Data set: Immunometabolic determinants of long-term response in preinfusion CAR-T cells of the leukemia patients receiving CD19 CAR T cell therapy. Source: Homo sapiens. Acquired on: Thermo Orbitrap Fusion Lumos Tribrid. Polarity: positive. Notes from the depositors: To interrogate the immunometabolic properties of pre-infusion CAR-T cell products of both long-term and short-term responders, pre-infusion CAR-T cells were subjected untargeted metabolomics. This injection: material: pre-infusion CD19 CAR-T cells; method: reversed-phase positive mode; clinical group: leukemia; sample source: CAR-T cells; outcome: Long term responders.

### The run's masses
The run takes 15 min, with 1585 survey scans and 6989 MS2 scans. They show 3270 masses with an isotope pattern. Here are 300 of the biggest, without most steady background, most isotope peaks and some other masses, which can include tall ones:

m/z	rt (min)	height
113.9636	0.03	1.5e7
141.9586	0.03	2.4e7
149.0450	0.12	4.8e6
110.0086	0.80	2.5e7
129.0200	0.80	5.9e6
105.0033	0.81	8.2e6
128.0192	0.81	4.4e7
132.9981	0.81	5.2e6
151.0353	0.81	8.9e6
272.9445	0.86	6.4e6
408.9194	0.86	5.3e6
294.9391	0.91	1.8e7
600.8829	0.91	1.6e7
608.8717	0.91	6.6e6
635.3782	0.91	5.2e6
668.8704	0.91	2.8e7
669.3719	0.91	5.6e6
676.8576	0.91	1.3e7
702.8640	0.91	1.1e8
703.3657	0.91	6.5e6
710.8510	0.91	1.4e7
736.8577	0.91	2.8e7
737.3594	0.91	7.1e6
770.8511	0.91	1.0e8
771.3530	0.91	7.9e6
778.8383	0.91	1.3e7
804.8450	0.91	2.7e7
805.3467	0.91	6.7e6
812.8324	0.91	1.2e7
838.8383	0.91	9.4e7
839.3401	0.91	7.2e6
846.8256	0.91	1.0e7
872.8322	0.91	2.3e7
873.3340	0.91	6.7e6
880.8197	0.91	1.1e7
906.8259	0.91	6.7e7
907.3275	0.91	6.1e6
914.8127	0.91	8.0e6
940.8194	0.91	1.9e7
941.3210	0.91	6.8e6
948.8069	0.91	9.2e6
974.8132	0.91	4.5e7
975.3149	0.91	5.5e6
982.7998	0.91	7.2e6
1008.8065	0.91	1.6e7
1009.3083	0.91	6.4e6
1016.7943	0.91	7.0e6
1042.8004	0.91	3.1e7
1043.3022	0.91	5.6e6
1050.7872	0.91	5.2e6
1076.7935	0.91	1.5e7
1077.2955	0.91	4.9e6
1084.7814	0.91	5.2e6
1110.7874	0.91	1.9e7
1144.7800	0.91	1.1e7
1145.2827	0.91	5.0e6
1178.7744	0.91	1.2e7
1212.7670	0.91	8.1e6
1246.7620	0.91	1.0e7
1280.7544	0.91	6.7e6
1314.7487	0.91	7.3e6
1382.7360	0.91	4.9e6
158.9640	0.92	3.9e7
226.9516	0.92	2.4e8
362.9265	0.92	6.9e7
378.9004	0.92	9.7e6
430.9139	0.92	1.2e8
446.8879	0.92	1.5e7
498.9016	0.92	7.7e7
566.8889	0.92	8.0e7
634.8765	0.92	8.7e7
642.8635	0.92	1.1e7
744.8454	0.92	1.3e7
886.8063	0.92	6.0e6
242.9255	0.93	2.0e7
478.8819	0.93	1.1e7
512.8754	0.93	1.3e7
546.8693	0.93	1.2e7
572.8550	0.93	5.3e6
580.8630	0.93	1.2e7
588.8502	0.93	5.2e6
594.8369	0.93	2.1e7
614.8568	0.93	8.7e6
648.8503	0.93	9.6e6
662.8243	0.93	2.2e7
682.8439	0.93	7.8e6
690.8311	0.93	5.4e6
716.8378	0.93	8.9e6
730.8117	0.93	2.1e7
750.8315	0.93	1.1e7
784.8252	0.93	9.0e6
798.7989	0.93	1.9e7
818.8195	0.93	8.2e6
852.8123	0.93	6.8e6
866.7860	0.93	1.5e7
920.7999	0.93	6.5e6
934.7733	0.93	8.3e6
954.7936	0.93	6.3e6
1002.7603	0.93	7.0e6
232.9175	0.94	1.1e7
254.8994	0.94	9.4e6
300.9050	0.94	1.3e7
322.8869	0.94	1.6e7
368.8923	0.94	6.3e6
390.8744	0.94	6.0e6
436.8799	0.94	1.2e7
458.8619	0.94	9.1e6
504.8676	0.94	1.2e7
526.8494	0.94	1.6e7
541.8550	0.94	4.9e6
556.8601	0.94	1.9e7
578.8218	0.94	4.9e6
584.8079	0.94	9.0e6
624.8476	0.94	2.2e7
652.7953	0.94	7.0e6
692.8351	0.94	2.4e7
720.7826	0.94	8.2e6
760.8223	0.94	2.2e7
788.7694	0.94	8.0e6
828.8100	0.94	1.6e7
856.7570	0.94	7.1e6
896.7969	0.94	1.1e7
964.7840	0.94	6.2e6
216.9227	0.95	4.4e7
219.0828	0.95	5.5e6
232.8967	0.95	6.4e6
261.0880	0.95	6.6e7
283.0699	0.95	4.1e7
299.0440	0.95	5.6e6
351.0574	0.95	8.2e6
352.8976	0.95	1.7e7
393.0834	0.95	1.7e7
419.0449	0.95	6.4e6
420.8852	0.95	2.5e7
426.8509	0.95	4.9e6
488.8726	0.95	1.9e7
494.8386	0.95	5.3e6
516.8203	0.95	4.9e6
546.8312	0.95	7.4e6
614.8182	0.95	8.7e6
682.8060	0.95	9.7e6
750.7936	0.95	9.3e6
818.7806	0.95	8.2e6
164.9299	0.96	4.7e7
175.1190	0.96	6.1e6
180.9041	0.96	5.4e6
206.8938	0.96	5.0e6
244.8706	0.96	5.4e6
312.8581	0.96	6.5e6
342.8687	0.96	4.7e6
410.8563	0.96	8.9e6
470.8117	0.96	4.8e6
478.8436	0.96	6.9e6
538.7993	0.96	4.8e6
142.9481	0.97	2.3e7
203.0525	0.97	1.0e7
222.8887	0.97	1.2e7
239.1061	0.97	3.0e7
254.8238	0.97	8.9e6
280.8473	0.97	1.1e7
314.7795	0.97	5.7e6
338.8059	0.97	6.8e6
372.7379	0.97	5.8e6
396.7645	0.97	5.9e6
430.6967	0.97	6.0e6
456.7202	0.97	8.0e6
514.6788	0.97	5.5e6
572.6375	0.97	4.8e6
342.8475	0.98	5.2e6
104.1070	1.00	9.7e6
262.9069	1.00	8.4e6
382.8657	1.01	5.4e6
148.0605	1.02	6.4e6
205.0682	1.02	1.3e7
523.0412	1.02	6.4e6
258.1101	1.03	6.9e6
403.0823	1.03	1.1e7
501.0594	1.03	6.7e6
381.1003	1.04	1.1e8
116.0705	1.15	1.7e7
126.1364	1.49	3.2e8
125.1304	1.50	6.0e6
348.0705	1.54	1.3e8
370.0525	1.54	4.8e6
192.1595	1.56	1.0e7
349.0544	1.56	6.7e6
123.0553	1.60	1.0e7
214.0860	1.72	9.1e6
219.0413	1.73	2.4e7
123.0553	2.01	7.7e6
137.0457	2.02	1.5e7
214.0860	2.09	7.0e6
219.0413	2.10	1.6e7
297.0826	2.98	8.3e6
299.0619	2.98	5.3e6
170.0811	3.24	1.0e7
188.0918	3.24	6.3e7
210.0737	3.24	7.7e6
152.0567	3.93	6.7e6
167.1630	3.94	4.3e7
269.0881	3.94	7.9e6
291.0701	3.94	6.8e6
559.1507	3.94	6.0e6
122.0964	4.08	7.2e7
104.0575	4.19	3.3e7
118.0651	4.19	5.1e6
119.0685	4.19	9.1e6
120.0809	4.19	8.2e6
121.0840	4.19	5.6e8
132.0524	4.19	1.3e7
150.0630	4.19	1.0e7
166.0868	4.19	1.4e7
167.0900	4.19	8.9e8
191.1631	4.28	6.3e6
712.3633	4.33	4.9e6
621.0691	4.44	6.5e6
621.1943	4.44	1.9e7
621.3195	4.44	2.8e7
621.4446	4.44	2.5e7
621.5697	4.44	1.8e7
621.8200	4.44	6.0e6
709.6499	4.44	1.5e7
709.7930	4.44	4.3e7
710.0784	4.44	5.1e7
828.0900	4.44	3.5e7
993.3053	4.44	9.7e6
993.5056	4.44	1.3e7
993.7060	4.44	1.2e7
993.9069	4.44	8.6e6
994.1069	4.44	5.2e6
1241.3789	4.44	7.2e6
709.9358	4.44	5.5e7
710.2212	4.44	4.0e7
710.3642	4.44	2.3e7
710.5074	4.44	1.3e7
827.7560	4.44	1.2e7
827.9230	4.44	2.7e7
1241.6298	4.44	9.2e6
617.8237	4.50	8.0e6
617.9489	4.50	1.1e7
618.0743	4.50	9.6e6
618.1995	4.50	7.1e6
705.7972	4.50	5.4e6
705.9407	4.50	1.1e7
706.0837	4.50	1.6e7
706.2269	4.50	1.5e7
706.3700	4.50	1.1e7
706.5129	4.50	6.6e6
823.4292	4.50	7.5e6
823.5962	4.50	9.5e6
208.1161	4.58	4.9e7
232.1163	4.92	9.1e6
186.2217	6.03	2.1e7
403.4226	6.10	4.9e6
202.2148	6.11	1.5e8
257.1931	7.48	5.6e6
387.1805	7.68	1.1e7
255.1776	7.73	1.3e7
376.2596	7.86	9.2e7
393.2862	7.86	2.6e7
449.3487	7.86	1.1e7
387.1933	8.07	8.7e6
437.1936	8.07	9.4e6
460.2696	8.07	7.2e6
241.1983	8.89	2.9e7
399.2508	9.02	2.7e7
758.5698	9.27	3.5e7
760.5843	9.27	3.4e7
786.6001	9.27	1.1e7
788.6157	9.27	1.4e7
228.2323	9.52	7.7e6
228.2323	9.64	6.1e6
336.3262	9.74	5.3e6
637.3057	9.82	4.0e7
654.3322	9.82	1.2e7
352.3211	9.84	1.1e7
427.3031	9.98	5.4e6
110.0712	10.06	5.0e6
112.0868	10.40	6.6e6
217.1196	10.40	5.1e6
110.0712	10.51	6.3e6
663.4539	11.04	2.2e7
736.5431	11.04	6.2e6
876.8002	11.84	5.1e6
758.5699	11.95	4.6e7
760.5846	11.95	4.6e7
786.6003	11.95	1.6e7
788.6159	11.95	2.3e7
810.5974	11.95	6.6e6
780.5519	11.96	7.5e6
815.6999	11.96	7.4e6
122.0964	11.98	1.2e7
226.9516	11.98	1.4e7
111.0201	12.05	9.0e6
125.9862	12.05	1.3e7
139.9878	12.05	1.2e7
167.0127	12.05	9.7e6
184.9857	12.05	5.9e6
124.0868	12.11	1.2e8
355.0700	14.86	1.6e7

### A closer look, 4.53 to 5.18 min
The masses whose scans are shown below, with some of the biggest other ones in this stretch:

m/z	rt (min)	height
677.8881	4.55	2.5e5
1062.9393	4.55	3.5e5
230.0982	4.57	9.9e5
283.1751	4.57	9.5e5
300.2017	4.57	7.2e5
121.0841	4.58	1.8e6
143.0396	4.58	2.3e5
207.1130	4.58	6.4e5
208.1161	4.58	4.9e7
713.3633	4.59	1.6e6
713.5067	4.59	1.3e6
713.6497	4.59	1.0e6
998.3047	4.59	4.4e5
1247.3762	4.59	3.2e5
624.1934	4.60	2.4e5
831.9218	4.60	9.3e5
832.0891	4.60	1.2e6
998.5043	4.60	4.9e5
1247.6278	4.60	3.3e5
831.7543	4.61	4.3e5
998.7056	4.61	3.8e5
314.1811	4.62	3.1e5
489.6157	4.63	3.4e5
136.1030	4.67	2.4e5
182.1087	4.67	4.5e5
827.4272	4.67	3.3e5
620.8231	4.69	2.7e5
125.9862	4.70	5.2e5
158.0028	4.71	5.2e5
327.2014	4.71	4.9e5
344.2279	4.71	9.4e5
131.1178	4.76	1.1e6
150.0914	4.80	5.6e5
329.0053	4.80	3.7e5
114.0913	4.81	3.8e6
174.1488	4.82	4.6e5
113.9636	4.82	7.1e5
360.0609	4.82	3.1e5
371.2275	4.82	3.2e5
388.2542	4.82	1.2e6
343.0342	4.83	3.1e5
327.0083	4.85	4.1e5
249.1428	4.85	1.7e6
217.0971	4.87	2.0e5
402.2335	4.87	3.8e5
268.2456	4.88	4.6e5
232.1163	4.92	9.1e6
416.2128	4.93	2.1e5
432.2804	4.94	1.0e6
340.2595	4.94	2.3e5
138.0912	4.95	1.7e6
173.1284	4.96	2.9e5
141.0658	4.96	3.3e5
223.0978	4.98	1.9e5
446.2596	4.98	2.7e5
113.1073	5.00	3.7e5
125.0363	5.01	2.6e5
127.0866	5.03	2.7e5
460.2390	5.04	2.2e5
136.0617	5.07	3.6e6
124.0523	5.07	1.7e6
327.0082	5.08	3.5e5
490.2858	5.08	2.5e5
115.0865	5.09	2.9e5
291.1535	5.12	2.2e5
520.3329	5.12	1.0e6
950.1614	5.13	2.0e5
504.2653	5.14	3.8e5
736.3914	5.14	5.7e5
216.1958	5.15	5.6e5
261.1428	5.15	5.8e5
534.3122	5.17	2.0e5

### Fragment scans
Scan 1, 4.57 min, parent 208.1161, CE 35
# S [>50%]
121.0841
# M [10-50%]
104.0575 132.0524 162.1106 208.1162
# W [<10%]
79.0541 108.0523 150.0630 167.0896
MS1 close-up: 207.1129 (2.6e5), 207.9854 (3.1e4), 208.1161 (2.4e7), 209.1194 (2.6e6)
Ion formula C11H15N2O2+; adduct and structure open. The selected precursor is its M+1 isotope peak.

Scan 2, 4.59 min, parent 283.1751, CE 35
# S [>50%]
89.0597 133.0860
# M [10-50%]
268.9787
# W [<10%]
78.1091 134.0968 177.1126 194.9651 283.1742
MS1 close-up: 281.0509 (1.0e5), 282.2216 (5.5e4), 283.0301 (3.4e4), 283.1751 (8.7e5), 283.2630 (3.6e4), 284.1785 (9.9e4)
[M+H]+ of C12H26O7, probably Hexaethylene glycol, OCCOCCOCCOCCOCCOCCO. Class: Organooxygen compounds.
Peaks: m/z 283.1742 precursor; m/z 177.1126 C8H17O4+ (*CCOCCOCCOCCO); m/z 133.0860 C6H13O3+ (*CCOCCOCCO); m/z 89.0597 C4H9O2+ (*CCOCCO)
Possible structures for C12H26O7 [M+H]+ (probability): 0.81 Hexaethylene glycol, OCCOCCOCCOCCOCCOCCO; 0.19 other

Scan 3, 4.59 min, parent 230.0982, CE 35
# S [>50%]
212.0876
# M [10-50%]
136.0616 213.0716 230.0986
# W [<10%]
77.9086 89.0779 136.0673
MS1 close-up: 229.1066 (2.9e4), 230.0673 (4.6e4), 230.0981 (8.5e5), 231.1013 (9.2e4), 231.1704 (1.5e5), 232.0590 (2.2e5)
Mass differences fit NH3 to 213.0716, H2O to 212.0876.

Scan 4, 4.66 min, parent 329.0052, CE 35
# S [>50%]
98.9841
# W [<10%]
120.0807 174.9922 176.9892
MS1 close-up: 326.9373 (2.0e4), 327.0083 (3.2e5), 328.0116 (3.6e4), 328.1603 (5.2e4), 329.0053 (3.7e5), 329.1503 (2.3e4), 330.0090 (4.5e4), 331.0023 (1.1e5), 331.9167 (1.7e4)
Best ion formula, uncertain: C9H19Cl3O4P+. The selected precursor is its M+2 isotope peak.

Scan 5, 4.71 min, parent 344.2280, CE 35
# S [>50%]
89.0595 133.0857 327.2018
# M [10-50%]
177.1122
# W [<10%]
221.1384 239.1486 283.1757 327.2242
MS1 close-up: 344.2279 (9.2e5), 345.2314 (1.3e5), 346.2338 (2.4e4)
C14H30O8, seen as [M+NH4]+; assigned to heptaethylene glycol, OCCOCCOCCOCCOCCOCCOCCO. Class: Organooxygen compounds.
Peaks: m/z 327.2018 C14H31O8+ loss of NH3; m/z 283.1757 C12H27O7+ (*OCCOCCOCCOCCOCCOCCO); m/z 239.1486 C10H23O6+ (*OCCOCCOCCOCCOCCO); m/z 177.1122 C8H17O4+ (*CCOCCOCCOCCO); m/z 133.0857 C6H13O3+ (*CCOCCOCCO); m/z 89.0595 C4H9O2+ (*CCOCCO)
Possible structures for C14H30O8 [M+NH4]+ (probability): 0.95 heptaethylene glycol, OCCOCCOCCOCCOCCOCCOCCO; 0.05 other

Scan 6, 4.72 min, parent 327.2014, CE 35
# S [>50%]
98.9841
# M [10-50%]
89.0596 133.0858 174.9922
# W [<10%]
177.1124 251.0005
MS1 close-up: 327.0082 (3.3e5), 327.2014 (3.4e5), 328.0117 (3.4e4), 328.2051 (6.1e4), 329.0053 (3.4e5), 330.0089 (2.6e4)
Elutes with scan 5, and the two masses fit one molecule, C14H30O8, as [M+NH4]+ there and [M+H]+ here. That would make the ion C14H31O8+.

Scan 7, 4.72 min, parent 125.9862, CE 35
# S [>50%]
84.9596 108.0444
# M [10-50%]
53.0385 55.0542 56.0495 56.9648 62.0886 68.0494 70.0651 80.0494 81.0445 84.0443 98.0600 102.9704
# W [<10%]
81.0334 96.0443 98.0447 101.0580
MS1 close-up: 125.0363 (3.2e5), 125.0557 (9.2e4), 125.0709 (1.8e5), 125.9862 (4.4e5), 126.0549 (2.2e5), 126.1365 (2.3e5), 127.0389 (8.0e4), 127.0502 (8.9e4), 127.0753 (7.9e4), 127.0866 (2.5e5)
Unassigned. The spectrum may be mixed.

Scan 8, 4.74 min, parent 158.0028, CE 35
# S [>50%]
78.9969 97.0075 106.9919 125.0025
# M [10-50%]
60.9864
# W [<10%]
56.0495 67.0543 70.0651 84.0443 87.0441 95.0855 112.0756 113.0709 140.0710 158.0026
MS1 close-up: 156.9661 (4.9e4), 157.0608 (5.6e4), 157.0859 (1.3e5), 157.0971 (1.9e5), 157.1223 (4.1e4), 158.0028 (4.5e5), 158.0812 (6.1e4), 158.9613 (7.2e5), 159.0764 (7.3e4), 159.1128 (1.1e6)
Unassigned.

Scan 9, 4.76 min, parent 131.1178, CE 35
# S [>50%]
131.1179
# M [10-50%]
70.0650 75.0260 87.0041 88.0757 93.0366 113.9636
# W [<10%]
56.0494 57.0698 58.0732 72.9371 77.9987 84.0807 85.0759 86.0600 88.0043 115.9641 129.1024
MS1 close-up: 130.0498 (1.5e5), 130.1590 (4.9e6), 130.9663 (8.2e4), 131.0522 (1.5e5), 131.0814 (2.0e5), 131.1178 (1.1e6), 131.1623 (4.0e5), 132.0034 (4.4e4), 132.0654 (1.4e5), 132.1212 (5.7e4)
Ion formula C6H15N2O+; adduct and structure open. Possibly formed in the source.

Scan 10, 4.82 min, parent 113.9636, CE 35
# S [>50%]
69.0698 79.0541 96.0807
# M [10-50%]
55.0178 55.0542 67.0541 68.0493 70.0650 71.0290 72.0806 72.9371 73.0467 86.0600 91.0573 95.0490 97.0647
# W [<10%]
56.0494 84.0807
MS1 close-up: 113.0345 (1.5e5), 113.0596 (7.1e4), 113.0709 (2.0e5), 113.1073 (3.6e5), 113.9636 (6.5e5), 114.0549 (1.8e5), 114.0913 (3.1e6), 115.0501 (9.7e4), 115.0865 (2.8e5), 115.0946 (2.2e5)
No confident match or formula. The spectrum may be mixed.

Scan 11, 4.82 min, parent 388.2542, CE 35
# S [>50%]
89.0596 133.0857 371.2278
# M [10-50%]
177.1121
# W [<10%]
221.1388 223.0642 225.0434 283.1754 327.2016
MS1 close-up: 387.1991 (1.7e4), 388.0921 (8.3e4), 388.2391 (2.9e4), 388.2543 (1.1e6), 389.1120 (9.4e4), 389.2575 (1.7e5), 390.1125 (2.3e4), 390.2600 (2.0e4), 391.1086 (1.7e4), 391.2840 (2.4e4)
[M+NH4]+ of C16H34O9, probably Octaethylene glycol, OCCOCCOCCOCCOCCOCCOCCOCCO. Class: Organooxygen compounds.
Peaks: m/z 371.2278 C16H35O9+ loss of NH3; m/z 327.2016 C14H31O8+ (*OCCOCCOCCOCCOCCOCCOCCO); m/z 283.1754 C12H27O7+ (*OCCOCCOCCOCCOCCOCCO); m/z 177.1121 C8H17O4+ (*CCOCCOCCOCCO); m/z 133.0857 C6H13O3+ (*CCOCCOCCO); m/z 89.0596 C4H9O2+ (*CCOCCO)
Possible structures for C16H34O9 [M+NH4]+ (probability): 0.76 Octaethylene glycol, OCCOCCOCCOCCOCCOCCOCCOCCO; 0.24 other

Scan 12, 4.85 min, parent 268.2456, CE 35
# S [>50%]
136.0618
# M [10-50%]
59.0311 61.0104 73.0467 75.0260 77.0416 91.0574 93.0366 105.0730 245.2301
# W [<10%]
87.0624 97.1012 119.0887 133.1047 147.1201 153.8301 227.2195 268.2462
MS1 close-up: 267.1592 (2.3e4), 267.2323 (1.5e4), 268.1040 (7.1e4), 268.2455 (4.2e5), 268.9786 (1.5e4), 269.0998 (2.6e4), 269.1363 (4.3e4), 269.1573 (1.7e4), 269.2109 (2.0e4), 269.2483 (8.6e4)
No annotation.

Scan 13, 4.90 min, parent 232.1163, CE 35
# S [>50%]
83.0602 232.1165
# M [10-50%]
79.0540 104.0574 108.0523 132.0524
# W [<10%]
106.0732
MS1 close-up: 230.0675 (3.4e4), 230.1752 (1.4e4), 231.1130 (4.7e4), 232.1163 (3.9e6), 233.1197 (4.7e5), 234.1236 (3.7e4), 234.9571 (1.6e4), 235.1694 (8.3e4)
Low-mass fragments fit 83.0602 C4H7N2+, 79.0540 C6H7+.

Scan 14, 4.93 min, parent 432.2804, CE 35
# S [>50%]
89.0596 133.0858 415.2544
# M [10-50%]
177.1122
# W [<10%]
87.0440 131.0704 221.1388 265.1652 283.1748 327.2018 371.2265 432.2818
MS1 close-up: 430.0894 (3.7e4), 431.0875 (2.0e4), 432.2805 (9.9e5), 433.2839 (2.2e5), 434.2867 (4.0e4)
[M+NH4]+ of C18H38O10, probably Nonaethylene glycol, OCCOCCOCCOCCOCCOCCOCCOCCOCCO. Class: Organooxygen compounds.
Peaks: m/z 432.2818 precursor; m/z 415.2544 C18H39O10+ loss of NH3; m/z 371.2265 C16H35O9+ (*OCCOCCOCCOCCOCCOCCOCCOCCO); m/z 327.2018 C14H31O8+ (*OCCOCCOCCOCCOCCOCCOCCO); m/z 283.1748 C12H27O7+ (*OCCOCCOCCOCCOCCOCCO); m/z 221.1388 C10H21O5+ (*CCOCCOCCOCCOCCO); m/z 177.1122 C8H17O4+ (*CCOCCOCCOCCO); m/z 133.0858 C6H13O3+ (*CCOCCOCCO); m/z 89.0596 C4H9O2+ (*CCOCCO); m/z 87.0440 C4H7O2+
Possible structures for C18H38O10 [M+NH4]+ (probability): 0.77 Nonaethylene glycol, OCCOCCOCCOCCOCCOCCOCCOCCOCCO; 0.23 other

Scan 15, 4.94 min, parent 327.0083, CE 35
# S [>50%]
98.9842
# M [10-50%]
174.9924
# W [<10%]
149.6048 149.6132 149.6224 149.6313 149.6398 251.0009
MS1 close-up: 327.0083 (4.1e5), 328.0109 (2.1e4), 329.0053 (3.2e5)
Best ion formula, uncertain: C9H19Cl3O4P+.
Possible structures for C9H18Cl3O4P [M+H]+ (probability): 0.22 Tris(2-chloropropyl) phosphate, CC(Cl)COP(=O)(OCC(C)Cl)OCC(C)Cl; 0.17 Tris(1-chloro-2-propyl)phosphate, CC(CCl)OP(=O)(OC(C)CCl)OC(C)CCl; 0.06 bis(1-chloropropan-2-yl) 2-chloropropyl phosphate, CC(Cl)COP(=O)(OC(C)CCl)OC(C)CCl; 0.04 1-chloropropan-2-yl bis(2-chloropropyl) phosphate, CC(Cl)COP(=O)(OCC(C)Cl)OC(C)CCl; 0.04 Tris(3-chloropropyl) phosphate, O=P(OCCCCl)(OCCCCl)OCCCCl; 0.47 other

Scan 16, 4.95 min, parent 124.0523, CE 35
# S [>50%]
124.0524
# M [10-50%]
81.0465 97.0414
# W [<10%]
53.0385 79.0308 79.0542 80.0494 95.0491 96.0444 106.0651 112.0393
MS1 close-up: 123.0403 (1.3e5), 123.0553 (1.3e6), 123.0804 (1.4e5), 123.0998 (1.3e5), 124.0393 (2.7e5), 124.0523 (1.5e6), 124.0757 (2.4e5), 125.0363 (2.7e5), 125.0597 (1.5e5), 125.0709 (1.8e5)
Mass differences fit HCN to 97.0414, HNCO to 81.0465. Low-mass fragments fit 96.0444 C5H6NO+, 80.0494 C5H6N+, 79.0542 C6H7+, 53.0385 C4H5+.

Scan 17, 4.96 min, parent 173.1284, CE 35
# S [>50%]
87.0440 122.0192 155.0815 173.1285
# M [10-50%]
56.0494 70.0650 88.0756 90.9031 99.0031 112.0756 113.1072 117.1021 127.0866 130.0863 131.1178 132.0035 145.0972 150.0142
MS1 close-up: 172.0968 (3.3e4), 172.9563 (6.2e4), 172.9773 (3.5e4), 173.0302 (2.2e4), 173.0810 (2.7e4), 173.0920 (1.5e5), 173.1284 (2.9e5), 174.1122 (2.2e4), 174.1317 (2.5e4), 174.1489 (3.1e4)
Likely formula C8H16N2O2 ([M+H]+, ion C8H17N2O2+). The spectrum may be mixed.
Peaks: m/z 173.1285 precursor; m/z 145.0972 C6H13N2O2+ loss of C2H4; m/z 131.1178 C6H15N2O+ loss of C2H2O; m/z 130.0863 C6H12NO2+ loss of C2H5N; m/z 127.0866 C6H11N2O+ loss of C2H6O; m/z 117.1021 C5H13N2O+ loss of C3H4O; m/z 113.1072 C6H13N2+ loss of C2H4O2; m/z 112.0756 C6H10NO+ loss of C2H7NO; m/z 88.0756 C4H10NO+ loss of C4H7NO; m/z 87.0440 C4H7O2+ loss of C4H10N2; m/z 70.0650 C4H8N+; m/z 56.0494 C3H6N+
Possible structures for C8H16N2O2 [M+H]+ (probability): 0.22 2-piperazin-1-ylethyl acetate, CC(=O)OCCN1CCNCC1; 0.06 1-[4-(2-hydroxyethyl)piperazin-1-yl]ethanone, CC(=O)N1CCN(CCO)CC1; 0.72 other

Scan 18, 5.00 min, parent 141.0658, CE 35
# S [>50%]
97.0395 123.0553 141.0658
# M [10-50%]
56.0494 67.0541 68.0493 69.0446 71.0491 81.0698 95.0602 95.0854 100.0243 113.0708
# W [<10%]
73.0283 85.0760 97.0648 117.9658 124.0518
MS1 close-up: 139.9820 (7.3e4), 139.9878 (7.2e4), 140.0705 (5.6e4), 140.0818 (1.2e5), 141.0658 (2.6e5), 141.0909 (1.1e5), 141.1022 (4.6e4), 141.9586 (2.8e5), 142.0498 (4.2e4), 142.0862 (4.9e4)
Ion formula C6H9N2O2+; adduct and structure open.
Peaks: m/z 141.0658 precursor; m/z 123.0553 C6H7N2O+ loss of H2O; m/z 113.0708 C5H9N2O+ loss of CO; m/z 97.0395 C4H5N2O+ loss of C2H4O; m/z 95.0602 C5H7N2+ loss of CH2O2; m/z 85.0760 C4H9N2+ loss of C2O2; m/z 73.0283 C3H5O2+ loss of C3H4N2; m/z 71.0491 C4H7O+ loss of C2H2N2O; m/z 69.0446 C3H5N2+ loss of C3H4O2; m/z 68.0493 C4H6N+ loss of C2H3NO2; m/z 67.0541 C5H7+ loss of CH2N2O2; m/z 56.0494 C3H6N+ loss of C3H3NO2

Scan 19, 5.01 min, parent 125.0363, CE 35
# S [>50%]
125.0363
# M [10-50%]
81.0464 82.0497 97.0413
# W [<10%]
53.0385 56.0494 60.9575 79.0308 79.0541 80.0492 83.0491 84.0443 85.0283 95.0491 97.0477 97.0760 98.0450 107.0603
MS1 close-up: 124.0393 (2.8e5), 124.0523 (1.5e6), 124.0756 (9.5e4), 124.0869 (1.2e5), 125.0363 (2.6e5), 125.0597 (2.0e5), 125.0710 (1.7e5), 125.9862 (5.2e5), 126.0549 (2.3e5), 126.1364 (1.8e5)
Mass differences fit CO to 97.0413, CO2 to 81.0464. Low-mass fragments fit 53.0385 C4H5+. The spectrum may be mixed.

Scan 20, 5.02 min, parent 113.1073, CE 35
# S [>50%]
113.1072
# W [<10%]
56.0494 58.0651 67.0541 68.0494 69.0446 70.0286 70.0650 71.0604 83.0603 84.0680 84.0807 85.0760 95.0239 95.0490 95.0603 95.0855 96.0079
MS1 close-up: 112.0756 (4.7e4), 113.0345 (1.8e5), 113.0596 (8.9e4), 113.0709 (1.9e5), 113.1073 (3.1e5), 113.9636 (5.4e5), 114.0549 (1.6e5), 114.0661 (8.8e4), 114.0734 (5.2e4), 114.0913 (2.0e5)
Ion formula C6H13N2+; adduct and structure open. The spectrum may be mixed.
Peaks: m/z 113.1072 precursor; m/z 85.0760 C4H9N2+ loss of C2H4; m/z 84.0807 C5H10N+ loss of CH3N; m/z 83.0603 C4H7N2+ loss of C2H6; m/z 71.0604 C3H7N2+ loss of C3H6; m/z 70.0650 C4H8N+ loss of C2H5N; m/z 69.0446 C3H5N2+ loss of C3H8; m/z 68.0494 C4H6N+ loss of C2H7N; m/z 67.0541 C5H7+ loss of CH6N2; m/z 58.0651 C3H8N+ loss of C3H5N; m/z 56.0494 C3H6N+ loss of C3H7N

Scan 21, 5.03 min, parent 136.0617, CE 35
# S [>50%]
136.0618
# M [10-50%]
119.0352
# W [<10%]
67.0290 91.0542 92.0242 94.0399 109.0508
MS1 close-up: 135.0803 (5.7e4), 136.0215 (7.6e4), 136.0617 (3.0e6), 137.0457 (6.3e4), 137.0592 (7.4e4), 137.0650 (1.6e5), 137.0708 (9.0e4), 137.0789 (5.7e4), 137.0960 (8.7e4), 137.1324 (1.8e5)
Putatively Adenine (C5H5N5, [M+H]+): Nc1ncnc2[nH]cnc12. Compound class: Organoheterocyclic compounds > Imidazopyrimidines.
Peaks: m/z 136.0618 precursor; m/z 119.0352 C5H3N4+ loss of NH3; m/z 109.0508 C4H5N4+ loss of HCN; m/z 94.0399 C4H4N3+ loss of CH2N2; m/z 92.0242 C4H2N3+ loss of CH4N2; m/z 67.0290 C3H3N2+ loss of C2H3N3

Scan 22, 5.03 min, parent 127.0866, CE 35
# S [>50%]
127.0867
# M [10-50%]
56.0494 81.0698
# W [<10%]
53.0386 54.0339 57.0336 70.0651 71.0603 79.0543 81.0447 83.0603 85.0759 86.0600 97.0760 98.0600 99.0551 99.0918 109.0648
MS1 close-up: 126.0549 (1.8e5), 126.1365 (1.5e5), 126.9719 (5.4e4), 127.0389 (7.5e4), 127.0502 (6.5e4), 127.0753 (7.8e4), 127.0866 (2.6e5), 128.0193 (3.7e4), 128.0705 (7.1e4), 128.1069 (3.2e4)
Ion formula C6H11N2O+; adduct and structure open.
Peaks: m/z 127.0867 precursor; m/z 99.0918 C5H11N2+ loss of CO; m/z 99.0551 C4H7N2O+ loss of C2H4; m/z 98.0600 C5H8NO+ loss of CH3N; m/z 97.0760 C5H9N2+ loss of CH2O; m/z 86.0600 C4H8NO+ loss of C2H3N; m/z 85.0759 C4H9N2+ loss of C2H2O; m/z 83.0603 C4H7N2+ loss of C2H4O; m/z 81.0447 C4H5N2+ loss of C2H6O; m/z 71.0603 C3H7N2+ loss of C3H4O; m/z 70.0651 C4H8N+ loss of C2H3NO; m/z 57.0336 C3H5O+ loss of C3H6N2; m/z 56.0494 C3H6N+ loss of C3H5NO; m/z 54.0339 C3H4N+ loss of C3H7NO; m/z 53.0386 C4H5+ loss of C2H6N2O

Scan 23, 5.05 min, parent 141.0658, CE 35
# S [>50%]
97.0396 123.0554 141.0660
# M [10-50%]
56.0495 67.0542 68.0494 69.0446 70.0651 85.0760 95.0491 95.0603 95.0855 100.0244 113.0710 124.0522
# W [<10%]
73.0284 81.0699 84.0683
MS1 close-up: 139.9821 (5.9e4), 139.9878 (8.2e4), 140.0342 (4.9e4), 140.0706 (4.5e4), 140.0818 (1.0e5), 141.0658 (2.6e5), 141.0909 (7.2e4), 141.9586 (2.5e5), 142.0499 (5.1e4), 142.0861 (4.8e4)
Ion formula C6H9N2O2+; adduct and structure open.
Peaks: m/z 141.0660 precursor; m/z 123.0554 C6H7N2O+ loss of H2O; m/z 113.0710 C5H9N2O+ loss of CO; m/z 97.0396 C4H5N2O+ loss of C2H4O; m/z 95.0603 C5H7N2+ loss of CH2O2; m/z 85.0760 C4H9N2+ loss of C2O2; m/z 73.0284 C3H5O2+ loss of C3H4N2; m/z 70.0651 C4H8N+ loss of C2HNO2; m/z 69.0446 C3H5N2+ loss of C3H4O2; m/z 68.0494 C4H6N+ loss of C2H3NO2; m/z 67.0542 C5H7+ loss of CH2N2O2; m/z 56.0495 C3H6N+ loss of C3H3NO2

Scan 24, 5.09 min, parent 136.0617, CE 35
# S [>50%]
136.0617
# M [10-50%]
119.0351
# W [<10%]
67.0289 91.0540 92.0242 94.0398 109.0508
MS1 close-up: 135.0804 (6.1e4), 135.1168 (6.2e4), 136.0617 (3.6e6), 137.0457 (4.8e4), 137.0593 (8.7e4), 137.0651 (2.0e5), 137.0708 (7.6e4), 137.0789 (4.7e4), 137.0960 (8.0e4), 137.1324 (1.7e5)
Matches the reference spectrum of Adenine. Formula C5H5N5, ion [M+H]+, structure n1cnc2[nH]cnc2c1N. Belongs to Organoheterocyclic compounds > Imidazopyrimidines.
Peaks: m/z 136.0617 precursor; m/z 119.0351 C5H3N4+ loss of NH3; m/z 109.0508 C4H5N4+ loss of HCN; m/z 94.0398 C4H4N3+ loss of CH2N2; m/z 92.0242 C4H2N3+ loss of CH4N2; m/z 67.0289 C3H3N2+ loss of C2H3N3

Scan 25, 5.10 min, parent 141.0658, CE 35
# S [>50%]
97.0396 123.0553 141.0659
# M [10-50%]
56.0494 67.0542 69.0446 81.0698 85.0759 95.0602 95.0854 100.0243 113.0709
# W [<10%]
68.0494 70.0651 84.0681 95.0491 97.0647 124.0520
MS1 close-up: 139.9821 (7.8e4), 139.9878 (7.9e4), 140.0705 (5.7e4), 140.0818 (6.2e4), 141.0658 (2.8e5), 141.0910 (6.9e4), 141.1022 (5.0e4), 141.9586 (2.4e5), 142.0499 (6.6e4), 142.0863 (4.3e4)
Ion formula C6H9N2O2+; adduct and structure open.
Peaks: m/z 141.0659 precursor; m/z 123.0553 C6H7N2O+ loss of H2O; m/z 113.0709 C5H9N2O+ loss of CO; m/z 97.0396 C4H5N2O+ loss of C2H4O; m/z 95.0602 C5H7N2+ loss of CH2O2; m/z 85.0759 C4H9N2+ loss of C2O2; m/z 70.0651 C4H8N+ loss of C2HNO2; m/z 69.0446 C3H5N2+ loss of C3H4O2; m/z 68.0494 C4H6N+ loss of C2H3NO2; m/z 67.0542 C5H7+ loss of CH2N2O2; m/z 56.0494 C3H6N+ loss of C3H3NO2

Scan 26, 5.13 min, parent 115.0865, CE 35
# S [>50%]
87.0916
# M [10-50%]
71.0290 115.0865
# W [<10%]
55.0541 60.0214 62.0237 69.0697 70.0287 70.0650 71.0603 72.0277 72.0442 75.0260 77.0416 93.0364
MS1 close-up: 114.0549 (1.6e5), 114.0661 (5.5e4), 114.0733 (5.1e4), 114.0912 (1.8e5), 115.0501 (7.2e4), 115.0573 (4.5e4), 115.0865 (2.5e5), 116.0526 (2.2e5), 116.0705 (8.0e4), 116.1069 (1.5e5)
Likely formula C5H10N2O ([M+H]+, ion C5H11N2O+).
Peaks: m/z 115.0865 precursor; m/z 87.0916 C4H11N2+ loss of CO; m/z 72.0442 C3H6NO+ loss of C2H5N; m/z 70.0650 C4H8N+ loss of CH3NO
Possible structures for C5H10N2O [M+H]+ (probability): 0.31 1-piperazinecarboxaldehyde, O=CN1CCNCC1; 0.69 other

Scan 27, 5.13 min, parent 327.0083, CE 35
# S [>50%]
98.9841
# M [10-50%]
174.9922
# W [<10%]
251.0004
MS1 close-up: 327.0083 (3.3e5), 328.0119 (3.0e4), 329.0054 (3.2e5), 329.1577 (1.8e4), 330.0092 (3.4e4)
Best ion formula, uncertain: C9H19Cl3O4P+.
Possible structures for C9H18Cl3O4P [M+H]+ (probability): 0.22 Tris(2-chloropropyl) phosphate, CC(Cl)COP(=O)(OCC(C)Cl)OCC(C)Cl; 0.17 Tris(1-chloro-2-propyl)phosphate, CC(CCl)OP(=O)(OC(C)CCl)OC(C)CCl; 0.06 bis(1-chloropropan-2-yl) 2-chloropropyl phosphate, CC(Cl)COP(=O)(OC(C)CCl)OC(C)CCl; 0.04 1-chloropropan-2-yl bis(2-chloropropyl) phosphate, CC(Cl)COP(=O)(OCC(C)Cl)OC(C)CCl; 0.04 Tris(3-chloropropyl) phosphate, O=P(OCCCCl)(OCCCCl)OCCCCl; 0.47 other

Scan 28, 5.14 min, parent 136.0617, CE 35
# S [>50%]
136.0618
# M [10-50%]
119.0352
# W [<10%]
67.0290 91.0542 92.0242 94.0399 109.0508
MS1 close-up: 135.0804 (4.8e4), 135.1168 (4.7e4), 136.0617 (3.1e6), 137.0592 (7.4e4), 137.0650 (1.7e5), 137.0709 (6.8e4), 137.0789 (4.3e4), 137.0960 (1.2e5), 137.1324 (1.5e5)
C5H5N5, seen as [M+H]+. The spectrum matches Adenine, Nc1ncnc2[nH]cnc12 (MSI level 2). No standard was run, so an isomer is possible.
Peaks: m/z 136.0618 precursor; m/z 119.0352 C5H3N4+ loss of NH3; m/z 109.0508 C4H5N4+ loss of HCN; m/z 94.0399 C4H4N3+ loss of CH2N2; m/z 92.0242 C4H2N3+ loss of CH4N2; m/z 67.0290 C3H3N2+ loss of C2H3N3

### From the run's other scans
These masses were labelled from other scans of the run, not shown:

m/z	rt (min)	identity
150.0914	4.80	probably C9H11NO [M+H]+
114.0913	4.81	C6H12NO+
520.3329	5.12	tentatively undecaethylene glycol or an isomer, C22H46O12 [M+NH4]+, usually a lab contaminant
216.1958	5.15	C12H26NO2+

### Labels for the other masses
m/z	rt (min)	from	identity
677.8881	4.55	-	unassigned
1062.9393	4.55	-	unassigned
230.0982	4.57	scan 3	unassigned
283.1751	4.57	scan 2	likely Hexaethylene glycol, C12H26O7 [M+H]+, usually a lab contaminant
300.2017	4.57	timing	probably [M+NH4]+ of the molecule that gives 283.1751 (likely Hexaethylene glycol), usually a lab contaminant
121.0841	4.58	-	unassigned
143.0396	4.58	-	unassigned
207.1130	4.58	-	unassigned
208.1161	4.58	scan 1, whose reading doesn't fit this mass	unassigned
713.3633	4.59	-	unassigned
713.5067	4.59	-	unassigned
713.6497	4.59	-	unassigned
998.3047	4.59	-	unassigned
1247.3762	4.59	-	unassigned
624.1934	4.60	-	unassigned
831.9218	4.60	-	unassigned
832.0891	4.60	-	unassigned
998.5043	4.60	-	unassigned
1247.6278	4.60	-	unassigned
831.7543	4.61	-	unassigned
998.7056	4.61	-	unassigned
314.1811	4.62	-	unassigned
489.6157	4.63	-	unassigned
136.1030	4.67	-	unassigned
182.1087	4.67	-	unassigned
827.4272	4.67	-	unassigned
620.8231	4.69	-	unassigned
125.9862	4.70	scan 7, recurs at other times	unassigned (perhaps background, or a peak's tail)
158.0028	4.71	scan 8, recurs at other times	unassigned (perhaps background, or a peak's tail)
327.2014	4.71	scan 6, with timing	probably [M+H]+ of the molecule that gives 344.2279 (heptaethylene glycol), usually a lab contaminant
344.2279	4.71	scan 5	heptaethylene glycol, C14H30O8 [M+NH4]+, usually a lab contaminant
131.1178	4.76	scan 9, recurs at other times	probably C6H15N2O+ (perhaps background, or a peak's tail)
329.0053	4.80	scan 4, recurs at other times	perhaps an isotope peak of C9H19Cl3O4P+ (perhaps background, or a peak's tail)
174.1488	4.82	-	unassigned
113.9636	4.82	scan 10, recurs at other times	unassigned (perhaps background, or a peak's tail)
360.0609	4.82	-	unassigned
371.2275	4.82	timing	probably [M+H]+ of the molecule that gives 388.2542 (likely Octaethylene glycol), usually a lab contaminant
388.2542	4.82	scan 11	likely Octaethylene glycol, C16H34O9 [M+NH4]+, usually a lab contaminant
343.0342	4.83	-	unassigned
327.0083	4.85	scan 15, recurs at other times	tentatively C9H19Cl3O4P+ (perhaps background, or a peak's tail)
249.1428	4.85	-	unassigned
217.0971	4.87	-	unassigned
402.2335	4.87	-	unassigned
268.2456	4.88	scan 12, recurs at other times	unassigned (perhaps background, or a peak's tail)
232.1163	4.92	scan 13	unassigned
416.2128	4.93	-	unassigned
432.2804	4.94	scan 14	likely Nonaethylene glycol, C18H38O10 [M+NH4]+, usually a lab contaminant
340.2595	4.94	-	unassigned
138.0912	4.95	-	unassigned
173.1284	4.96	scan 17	probably C8H16N2O2 [M+H]+ (the spectrum may be mixed)
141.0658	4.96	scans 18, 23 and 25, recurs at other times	C6H9N2O2+ (perhaps background, or a peak's tail)
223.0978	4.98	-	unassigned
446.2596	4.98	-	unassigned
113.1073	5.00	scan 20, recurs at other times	C6H13N2+ (the spectrum may be mixed) (perhaps background, or a peak's tail)
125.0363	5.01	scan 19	unassigned
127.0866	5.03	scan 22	C6H11N2O+
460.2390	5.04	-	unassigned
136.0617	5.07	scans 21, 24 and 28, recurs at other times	putatively Adenine, C5H5N5 [M+H]+ (perhaps background, or a peak's tail)
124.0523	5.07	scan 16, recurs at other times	unassigned (perhaps background, or a peak's tail)
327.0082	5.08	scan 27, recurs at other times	tentatively C9H19Cl3O4P+ (perhaps background, or a peak's tail)
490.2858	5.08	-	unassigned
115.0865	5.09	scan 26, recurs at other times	probably C5H10N2O [M+H]+ (perhaps background, or a peak's tail)
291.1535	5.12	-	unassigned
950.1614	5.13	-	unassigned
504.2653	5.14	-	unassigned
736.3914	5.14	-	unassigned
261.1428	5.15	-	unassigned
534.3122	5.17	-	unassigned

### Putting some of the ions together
- At 4.57 min, 2 masses probably come from one molecule, likely Hexaethylene glycol (C12H26O7), usually a lab contaminant: 283.1751 [M+H]+ and 300.2017 [M+NH4]+.
- At 4.71 min, 2 masses probably come from one molecule, heptaethylene glycol (C14H30O8), usually a lab contaminant: 344.2279 [M+NH4]+ and 327.2014 [M+H]+.
- At 4.82 min, 2 masses probably come from one molecule, likely Octaethylene glycol (C16H34O9), usually a lab contaminant: 388.2542 [M+NH4]+ and 371.2275 [M+H]+.